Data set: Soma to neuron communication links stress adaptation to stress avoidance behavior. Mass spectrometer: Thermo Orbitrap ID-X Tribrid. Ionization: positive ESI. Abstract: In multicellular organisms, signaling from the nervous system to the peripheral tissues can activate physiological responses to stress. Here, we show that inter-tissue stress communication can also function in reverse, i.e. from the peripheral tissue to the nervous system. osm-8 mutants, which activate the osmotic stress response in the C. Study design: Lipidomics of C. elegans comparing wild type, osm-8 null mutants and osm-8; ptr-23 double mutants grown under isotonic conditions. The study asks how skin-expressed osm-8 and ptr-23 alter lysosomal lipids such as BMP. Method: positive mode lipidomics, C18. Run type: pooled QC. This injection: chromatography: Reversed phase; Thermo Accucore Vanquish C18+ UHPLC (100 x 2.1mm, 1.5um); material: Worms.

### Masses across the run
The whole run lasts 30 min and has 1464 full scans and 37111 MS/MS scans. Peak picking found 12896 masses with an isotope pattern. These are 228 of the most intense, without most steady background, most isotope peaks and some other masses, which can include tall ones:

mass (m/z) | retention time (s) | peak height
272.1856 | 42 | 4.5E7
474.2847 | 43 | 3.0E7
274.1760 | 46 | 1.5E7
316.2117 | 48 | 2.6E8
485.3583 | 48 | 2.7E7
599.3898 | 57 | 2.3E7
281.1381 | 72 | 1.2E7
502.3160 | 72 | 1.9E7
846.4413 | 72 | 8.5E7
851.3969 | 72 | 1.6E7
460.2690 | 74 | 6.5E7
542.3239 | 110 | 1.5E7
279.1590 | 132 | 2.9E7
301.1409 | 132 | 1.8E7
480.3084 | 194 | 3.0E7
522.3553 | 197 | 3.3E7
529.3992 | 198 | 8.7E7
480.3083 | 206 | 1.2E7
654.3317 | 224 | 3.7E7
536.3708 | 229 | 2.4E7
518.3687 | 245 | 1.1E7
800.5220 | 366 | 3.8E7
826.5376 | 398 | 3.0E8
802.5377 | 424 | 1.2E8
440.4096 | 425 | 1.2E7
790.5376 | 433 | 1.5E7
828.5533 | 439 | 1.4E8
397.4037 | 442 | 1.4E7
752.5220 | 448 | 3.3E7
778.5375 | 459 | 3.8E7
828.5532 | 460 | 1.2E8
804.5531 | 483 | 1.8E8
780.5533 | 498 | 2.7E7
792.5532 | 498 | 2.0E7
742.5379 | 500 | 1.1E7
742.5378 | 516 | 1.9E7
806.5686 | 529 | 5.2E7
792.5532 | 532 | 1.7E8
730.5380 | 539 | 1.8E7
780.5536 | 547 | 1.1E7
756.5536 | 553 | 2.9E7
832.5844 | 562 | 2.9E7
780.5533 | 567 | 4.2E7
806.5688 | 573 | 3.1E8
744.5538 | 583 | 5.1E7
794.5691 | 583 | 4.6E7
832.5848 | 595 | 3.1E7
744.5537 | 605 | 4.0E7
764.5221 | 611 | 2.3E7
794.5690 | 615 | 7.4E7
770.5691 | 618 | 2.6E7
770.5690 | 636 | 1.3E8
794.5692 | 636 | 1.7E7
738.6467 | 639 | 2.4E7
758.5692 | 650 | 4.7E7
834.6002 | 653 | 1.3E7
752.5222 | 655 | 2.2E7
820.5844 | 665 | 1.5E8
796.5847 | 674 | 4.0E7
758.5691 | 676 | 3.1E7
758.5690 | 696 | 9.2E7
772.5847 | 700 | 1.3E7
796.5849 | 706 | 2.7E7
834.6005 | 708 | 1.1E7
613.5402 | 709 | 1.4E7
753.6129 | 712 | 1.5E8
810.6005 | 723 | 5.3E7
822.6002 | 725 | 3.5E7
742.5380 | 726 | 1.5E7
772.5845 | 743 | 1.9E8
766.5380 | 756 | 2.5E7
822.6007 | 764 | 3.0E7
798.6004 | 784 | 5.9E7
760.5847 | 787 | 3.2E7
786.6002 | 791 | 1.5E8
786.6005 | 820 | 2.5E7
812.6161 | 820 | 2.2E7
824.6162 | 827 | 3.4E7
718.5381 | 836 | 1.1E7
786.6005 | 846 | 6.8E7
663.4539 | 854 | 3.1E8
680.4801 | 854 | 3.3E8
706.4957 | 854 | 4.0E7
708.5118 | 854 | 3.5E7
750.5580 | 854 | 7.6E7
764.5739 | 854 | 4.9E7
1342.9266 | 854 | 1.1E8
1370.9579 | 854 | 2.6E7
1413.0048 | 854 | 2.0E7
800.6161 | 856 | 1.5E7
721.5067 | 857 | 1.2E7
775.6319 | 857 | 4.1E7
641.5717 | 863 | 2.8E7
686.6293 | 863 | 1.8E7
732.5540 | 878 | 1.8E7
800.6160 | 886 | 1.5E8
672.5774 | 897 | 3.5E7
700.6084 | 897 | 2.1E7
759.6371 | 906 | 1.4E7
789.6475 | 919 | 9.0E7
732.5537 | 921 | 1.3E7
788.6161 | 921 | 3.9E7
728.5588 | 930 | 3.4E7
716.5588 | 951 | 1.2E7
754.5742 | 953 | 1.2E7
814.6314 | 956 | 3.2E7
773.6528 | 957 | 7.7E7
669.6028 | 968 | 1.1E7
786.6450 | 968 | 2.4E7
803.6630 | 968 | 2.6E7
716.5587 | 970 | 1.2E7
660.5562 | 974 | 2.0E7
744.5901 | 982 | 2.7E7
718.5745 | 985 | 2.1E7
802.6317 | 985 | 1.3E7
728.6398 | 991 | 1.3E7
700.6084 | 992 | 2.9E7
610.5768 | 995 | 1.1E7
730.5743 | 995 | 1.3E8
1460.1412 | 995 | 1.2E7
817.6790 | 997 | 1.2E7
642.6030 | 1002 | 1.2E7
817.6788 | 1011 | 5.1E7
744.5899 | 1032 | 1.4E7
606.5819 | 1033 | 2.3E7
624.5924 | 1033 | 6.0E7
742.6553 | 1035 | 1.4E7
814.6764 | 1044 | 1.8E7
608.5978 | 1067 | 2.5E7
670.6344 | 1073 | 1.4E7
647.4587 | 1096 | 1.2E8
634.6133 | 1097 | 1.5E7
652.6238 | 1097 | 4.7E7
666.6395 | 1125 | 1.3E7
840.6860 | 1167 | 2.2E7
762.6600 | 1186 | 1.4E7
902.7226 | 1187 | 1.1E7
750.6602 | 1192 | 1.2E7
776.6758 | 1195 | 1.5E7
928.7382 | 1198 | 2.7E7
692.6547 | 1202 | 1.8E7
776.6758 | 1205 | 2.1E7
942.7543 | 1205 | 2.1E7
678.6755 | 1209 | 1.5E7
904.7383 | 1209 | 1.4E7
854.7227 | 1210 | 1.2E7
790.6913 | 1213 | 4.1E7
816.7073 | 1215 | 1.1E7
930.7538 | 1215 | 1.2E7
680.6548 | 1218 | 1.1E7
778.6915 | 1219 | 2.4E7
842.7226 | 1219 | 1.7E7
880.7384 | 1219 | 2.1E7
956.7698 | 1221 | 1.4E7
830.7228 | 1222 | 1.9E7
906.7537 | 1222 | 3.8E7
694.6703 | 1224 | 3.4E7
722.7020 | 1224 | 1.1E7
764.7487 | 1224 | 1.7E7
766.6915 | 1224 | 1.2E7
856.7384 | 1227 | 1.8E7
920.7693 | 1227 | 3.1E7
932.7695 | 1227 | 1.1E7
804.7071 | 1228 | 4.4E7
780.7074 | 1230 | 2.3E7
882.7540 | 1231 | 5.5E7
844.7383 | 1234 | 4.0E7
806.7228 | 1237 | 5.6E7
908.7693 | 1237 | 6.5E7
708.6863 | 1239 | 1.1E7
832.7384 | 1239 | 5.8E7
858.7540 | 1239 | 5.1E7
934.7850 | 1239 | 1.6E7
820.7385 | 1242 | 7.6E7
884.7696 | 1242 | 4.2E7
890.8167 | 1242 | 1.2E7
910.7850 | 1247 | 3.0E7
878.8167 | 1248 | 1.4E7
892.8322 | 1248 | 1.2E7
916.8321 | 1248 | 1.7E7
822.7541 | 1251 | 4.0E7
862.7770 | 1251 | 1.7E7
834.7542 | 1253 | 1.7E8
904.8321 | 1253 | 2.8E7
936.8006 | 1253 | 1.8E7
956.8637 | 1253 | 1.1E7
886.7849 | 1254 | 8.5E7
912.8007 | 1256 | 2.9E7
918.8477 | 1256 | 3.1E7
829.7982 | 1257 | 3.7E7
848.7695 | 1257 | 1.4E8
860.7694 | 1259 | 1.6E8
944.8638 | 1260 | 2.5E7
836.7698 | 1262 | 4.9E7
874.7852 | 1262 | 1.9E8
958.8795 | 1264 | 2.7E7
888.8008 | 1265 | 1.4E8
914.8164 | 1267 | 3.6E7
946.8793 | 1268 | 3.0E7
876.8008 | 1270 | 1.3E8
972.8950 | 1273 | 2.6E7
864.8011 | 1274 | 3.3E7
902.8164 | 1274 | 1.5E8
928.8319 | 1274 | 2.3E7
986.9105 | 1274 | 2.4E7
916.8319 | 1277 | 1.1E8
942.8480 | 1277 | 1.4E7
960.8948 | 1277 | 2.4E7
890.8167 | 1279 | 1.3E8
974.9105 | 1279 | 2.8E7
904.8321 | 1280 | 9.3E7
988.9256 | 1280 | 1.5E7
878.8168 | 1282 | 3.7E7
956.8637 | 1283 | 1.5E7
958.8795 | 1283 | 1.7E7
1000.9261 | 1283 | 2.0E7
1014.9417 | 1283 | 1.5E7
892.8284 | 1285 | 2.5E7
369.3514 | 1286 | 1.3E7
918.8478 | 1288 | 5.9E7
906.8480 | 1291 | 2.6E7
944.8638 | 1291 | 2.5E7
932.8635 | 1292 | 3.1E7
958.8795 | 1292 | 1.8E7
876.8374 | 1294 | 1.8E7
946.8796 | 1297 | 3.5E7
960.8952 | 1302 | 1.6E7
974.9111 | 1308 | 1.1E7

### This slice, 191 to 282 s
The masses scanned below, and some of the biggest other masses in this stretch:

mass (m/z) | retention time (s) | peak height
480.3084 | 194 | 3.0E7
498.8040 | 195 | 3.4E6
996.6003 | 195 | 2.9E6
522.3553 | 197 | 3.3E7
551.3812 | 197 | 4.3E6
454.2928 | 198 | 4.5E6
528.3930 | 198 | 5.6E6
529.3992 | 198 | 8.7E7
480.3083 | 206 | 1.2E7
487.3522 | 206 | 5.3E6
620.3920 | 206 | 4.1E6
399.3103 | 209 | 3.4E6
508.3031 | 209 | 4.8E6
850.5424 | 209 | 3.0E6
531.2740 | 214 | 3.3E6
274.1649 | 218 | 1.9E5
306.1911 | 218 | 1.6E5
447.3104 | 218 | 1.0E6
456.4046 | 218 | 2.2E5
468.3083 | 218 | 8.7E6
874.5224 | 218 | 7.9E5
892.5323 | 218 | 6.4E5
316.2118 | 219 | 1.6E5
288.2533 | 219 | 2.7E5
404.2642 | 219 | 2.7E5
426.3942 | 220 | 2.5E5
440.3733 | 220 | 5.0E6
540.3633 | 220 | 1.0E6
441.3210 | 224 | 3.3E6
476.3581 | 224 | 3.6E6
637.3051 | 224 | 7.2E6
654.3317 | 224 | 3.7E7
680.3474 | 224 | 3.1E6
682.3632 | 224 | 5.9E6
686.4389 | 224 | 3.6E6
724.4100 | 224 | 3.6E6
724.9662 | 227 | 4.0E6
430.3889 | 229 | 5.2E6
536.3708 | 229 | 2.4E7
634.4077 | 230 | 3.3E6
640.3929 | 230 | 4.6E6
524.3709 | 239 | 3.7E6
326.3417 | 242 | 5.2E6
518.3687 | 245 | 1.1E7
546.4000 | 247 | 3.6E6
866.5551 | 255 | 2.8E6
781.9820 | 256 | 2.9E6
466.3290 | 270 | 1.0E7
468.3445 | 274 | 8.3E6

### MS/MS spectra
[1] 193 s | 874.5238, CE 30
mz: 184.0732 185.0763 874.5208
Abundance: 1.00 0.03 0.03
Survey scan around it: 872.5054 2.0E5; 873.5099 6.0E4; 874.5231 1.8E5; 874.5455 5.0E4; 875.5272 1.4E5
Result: Best ion formula, uncertain: C48H77NO11P+. (p = 0.68) Likely class: Glycerophospholipids.

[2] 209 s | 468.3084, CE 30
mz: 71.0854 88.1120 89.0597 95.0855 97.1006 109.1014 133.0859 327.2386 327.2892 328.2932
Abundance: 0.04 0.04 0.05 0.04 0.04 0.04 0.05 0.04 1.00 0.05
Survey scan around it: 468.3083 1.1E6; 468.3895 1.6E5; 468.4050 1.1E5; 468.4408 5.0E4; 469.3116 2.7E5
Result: Assigned product ions: 327.2892 C20H39O3+, 133.0859 C6H13O3+, 89.0597 C4H9O2+. [M+H]+ of LPE 17:0, C22H46NO7P (rule-based lipid annotation).

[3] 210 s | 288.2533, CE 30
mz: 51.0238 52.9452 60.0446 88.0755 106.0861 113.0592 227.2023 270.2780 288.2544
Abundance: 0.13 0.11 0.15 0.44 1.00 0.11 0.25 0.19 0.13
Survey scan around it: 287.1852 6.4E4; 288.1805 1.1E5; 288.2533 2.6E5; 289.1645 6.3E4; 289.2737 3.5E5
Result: Peaks explained: 106.0861 C4H12NO2+, 88.0755 C4H10NO+. [M+H]+ of C16H33NO3: Lauryl diethanolamide, CCCCCCCCCCCC(=O)N(CCO)CCO, or an isomer much like it. (p = 0.95).
Candidates for C16H33NO3 [M+H]+, with the chance of each:
- Lauryl diethanolamide, CCCCCCCCCCCC(=O)N(CCO)CCO (15%)
- other (85%)

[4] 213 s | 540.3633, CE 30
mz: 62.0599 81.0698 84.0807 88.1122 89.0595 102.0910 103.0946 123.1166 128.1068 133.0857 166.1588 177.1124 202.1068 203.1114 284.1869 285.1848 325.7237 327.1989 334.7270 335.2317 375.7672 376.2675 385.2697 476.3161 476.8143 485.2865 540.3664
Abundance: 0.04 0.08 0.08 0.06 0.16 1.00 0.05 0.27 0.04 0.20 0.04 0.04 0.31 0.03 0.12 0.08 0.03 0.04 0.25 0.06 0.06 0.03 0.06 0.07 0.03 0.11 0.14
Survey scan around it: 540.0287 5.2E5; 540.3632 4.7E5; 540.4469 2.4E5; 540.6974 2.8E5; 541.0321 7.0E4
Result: Small ions: 133.0857 C6H13O3+, 123.1166 C9H15+, 102.0910 C5H12NO+, 89.0595 C4H9O2+, 81.0698 C6H9+. Possible markers: 133.0857 (polyethylene glycol unit), 89.0595 (polyethylene glycol unit). The spectrum may be mixed.

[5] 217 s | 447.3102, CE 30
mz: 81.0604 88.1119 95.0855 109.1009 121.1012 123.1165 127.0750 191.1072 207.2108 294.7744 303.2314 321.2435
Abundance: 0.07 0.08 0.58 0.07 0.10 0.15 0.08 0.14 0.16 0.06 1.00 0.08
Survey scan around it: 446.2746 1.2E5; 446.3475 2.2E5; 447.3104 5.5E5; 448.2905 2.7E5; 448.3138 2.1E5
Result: Peaks explained: 303.2314 C20H31O2+, 207.2108 C15H27+, 123.1165 C9H15+, 95.0855 C7H11+. Best ion formula, uncertain: C27H43O5+. (p = 0.85)

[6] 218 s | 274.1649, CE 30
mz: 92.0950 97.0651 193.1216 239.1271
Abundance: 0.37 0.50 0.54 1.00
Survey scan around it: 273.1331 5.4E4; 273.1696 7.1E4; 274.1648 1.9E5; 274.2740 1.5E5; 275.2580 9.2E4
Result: Precursor loses H2O + NH3 to 239.1271. Assigned ions: 239.1271 C13H19O4+, 193.1216 C12H17O2+, 97.0651 C6H9O+. Best ion formula, uncertain: C13H24NO5+. (p = 0.85) The spectrum may be mixed.

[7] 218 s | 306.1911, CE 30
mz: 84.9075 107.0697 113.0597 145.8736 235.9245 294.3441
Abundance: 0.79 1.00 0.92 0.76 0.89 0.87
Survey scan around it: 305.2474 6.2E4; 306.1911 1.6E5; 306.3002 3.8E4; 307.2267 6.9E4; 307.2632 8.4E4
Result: Best ion formula, uncertain: C14H28NO6+. This scan alone may not settle the call.

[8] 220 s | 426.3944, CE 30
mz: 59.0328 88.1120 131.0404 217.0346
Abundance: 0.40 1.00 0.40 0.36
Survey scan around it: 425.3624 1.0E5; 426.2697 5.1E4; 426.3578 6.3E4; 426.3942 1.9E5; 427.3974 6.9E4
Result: Best ion formula, uncertain: C26H52NO3+. This scan alone may not settle the call. Some main peaks are unassigned, so the spectrum may be mixed. The spectrum may be mixed.

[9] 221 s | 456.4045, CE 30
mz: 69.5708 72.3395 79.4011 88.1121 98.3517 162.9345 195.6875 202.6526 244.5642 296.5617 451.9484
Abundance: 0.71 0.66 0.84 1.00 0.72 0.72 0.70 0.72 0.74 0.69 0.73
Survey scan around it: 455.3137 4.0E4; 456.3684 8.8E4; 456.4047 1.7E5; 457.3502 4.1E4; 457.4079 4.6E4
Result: Best ion formula, uncertain: C27H54NO4+. Some main peaks are unassigned, so the spectrum may be mixed.

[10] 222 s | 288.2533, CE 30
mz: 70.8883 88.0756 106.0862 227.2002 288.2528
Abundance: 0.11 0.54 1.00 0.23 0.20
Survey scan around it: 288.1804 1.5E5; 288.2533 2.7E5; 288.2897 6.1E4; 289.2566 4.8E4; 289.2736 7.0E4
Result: Assigned ions: 227.2002 C14H27O2+, 106.0862 C4H12NO2+, 88.0756 C4H10NO+. [M+H]+ of C16H33NO3: Lauryl diethanolamide, CCCCCCCCCCCC(=O)N(CCO)CCO, or an isomer much like it. (p = 0.99).
Candidates for C16H33NO3 [M+H]+, with the chance of each:
- Lauryl diethanolamide, CCCCCCCCCCCC(=O)N(CCO)CCO (16%)
- other (84%)

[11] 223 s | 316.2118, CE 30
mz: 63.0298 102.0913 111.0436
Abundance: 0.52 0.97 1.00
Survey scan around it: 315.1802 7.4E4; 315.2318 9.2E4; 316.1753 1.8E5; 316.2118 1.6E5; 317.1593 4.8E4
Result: Assigned product ions: 111.0436 C6H7O2+, 102.0913 C5H12NO+. The ion is C16H30NO5+. (p = 0.96)

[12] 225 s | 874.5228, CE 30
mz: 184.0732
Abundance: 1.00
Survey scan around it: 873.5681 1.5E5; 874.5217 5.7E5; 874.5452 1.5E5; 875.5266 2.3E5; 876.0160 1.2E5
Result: Best ion formula, uncertain: C46H78NNaO11P+. Another ion of the same compound would help confirm this. (p = 0.60)

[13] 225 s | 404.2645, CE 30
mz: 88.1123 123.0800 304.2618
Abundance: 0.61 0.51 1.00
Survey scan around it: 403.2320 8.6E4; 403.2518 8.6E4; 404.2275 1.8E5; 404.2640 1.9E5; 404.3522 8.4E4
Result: Best ion formula, uncertain: C20H38NO7+. This scan alone may not settle the call. (p = 0.82) The spectrum may be mixed.

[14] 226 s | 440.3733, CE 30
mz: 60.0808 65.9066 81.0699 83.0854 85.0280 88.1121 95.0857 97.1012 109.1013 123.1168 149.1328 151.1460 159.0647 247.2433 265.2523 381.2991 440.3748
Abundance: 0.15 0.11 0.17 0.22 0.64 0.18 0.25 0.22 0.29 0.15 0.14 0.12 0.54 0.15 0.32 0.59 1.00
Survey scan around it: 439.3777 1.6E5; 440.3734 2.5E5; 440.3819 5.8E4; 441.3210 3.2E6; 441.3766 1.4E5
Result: Fragment formulas: 381.2991 C23H41O4+, 85.0280 C4H5O2+. Lipid: CAR 19:1 (C26H49NO4, [M+H]+).

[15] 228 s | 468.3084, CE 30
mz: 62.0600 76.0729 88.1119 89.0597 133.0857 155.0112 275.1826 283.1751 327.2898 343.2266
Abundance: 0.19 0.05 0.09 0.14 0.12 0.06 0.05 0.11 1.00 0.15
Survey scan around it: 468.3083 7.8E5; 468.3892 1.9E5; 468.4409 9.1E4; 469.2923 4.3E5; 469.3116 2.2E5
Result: Peaks explained: 327.2898 C20H39O3+, 133.0857 C6H13O3+, 89.0597 C4H9O2+, 62.0600 C2H8NO+. lysophosphatidylethanolamine; LPE 17:0; C22H46NO7P; [M+H]+.

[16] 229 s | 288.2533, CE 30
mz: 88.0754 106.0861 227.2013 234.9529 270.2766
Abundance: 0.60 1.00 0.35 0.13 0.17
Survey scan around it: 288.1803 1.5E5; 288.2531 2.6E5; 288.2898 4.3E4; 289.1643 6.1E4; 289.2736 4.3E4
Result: Fragment formulas: 106.0861 C4H12NO2+, 88.0754 C4H10NO+. [M+H]+ of C16H33NO3: Lauryl diethanolamide, CCCCCCCCCCCC(=O)N(CCO)CCO, or an isomer much like it. (p = 0.98).
Candidates for C16H33NO3 [M+H]+, with the chance of each:
- Lauryl diethanolamide, CCCCCCCCCCCC(=O)N(CCO)CCO (16%)
- other (84%)

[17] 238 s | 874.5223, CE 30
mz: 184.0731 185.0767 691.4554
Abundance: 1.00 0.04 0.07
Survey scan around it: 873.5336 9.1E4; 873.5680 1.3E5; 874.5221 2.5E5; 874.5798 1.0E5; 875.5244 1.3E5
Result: Assigned product ions: 691.4554 C43H63O7+, 184.0731 C5H15NO4P+. Best ion formula, uncertain: C48H77NO11P+. (p = 0.68)

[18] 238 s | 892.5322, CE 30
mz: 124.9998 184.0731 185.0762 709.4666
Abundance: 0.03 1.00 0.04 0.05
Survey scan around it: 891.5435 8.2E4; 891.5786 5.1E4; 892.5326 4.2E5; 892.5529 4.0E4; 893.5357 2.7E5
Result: Best ion formula, uncertain: C46H80NNaO12P+. Another ion of the same compound would help confirm this. (p = 0.58)

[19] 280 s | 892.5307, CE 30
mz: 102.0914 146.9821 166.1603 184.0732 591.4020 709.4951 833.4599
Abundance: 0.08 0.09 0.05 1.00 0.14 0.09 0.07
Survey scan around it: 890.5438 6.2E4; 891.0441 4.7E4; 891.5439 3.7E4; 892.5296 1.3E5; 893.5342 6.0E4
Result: Best ion formula, uncertain: C46H80NNaO12P+. Another ion of the same compound would help confirm this. (p = 0.81)

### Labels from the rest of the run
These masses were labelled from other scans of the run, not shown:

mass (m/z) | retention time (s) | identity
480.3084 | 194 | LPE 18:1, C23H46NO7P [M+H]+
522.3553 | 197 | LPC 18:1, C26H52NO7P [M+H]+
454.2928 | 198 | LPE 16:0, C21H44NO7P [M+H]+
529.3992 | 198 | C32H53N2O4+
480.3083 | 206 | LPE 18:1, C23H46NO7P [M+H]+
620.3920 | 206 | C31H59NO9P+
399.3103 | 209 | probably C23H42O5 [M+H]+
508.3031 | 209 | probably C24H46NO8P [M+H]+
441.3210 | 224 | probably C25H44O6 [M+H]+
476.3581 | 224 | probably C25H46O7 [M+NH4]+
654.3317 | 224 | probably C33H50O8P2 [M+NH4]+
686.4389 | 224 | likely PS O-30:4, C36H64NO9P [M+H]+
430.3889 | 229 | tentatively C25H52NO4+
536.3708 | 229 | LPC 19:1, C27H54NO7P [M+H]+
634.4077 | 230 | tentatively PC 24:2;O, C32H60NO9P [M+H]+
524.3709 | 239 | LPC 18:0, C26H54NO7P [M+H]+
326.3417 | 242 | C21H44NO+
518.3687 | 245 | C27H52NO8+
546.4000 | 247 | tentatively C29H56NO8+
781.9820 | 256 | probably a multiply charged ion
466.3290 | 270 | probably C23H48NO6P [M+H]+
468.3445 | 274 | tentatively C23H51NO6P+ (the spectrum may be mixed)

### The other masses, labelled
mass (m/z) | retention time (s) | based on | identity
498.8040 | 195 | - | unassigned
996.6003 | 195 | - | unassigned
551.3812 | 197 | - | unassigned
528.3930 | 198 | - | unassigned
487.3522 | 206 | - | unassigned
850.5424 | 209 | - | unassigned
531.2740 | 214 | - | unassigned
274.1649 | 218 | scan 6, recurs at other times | tentatively C13H24NO5+ (the spectrum may be mixed) (perhaps background, or a peak's tail)
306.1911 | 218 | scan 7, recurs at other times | tentatively C14H28NO6+ (perhaps background, or a peak's tail)
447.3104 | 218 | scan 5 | tentatively C27H43O5+
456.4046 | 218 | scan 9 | tentatively C27H54NO4+ (the spectrum may be mixed)
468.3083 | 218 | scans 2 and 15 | LPE 17:0, C22H46NO7P [M+H]+
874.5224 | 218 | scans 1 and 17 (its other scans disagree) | tentatively C48H77NO11P+
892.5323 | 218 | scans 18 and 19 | tentatively C46H80NNaO12P+
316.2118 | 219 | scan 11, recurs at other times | C16H30NO5+ (perhaps background, or a peak's tail)
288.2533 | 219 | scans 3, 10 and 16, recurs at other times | Lauryl diethanolamide or an isomer, C16H33NO3 [M+H]+, usually a lab contaminant (perhaps background, or a peak's tail)
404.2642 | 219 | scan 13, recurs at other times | tentatively C20H38NO7+ (the spectrum may be mixed) (perhaps background, or a peak's tail)
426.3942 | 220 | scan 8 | tentatively C26H52NO3+ (the spectrum may be mixed)
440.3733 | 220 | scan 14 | CAR 19:1, C26H49NO4 [M+H]+
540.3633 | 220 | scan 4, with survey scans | probably an isotope peak of 540.0288
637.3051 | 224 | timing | probably [M+H]+ of the molecule that gives 654.3317 (C33H50O8P2)
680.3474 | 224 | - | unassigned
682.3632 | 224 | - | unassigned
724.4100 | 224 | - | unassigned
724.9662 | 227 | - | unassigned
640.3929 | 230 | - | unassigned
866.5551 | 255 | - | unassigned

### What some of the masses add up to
- At 224 s, 2 masses probably come from one molecule, C33H50O8P2: 654.3317 [M+NH4]+ and 637.3051 [M+H]+.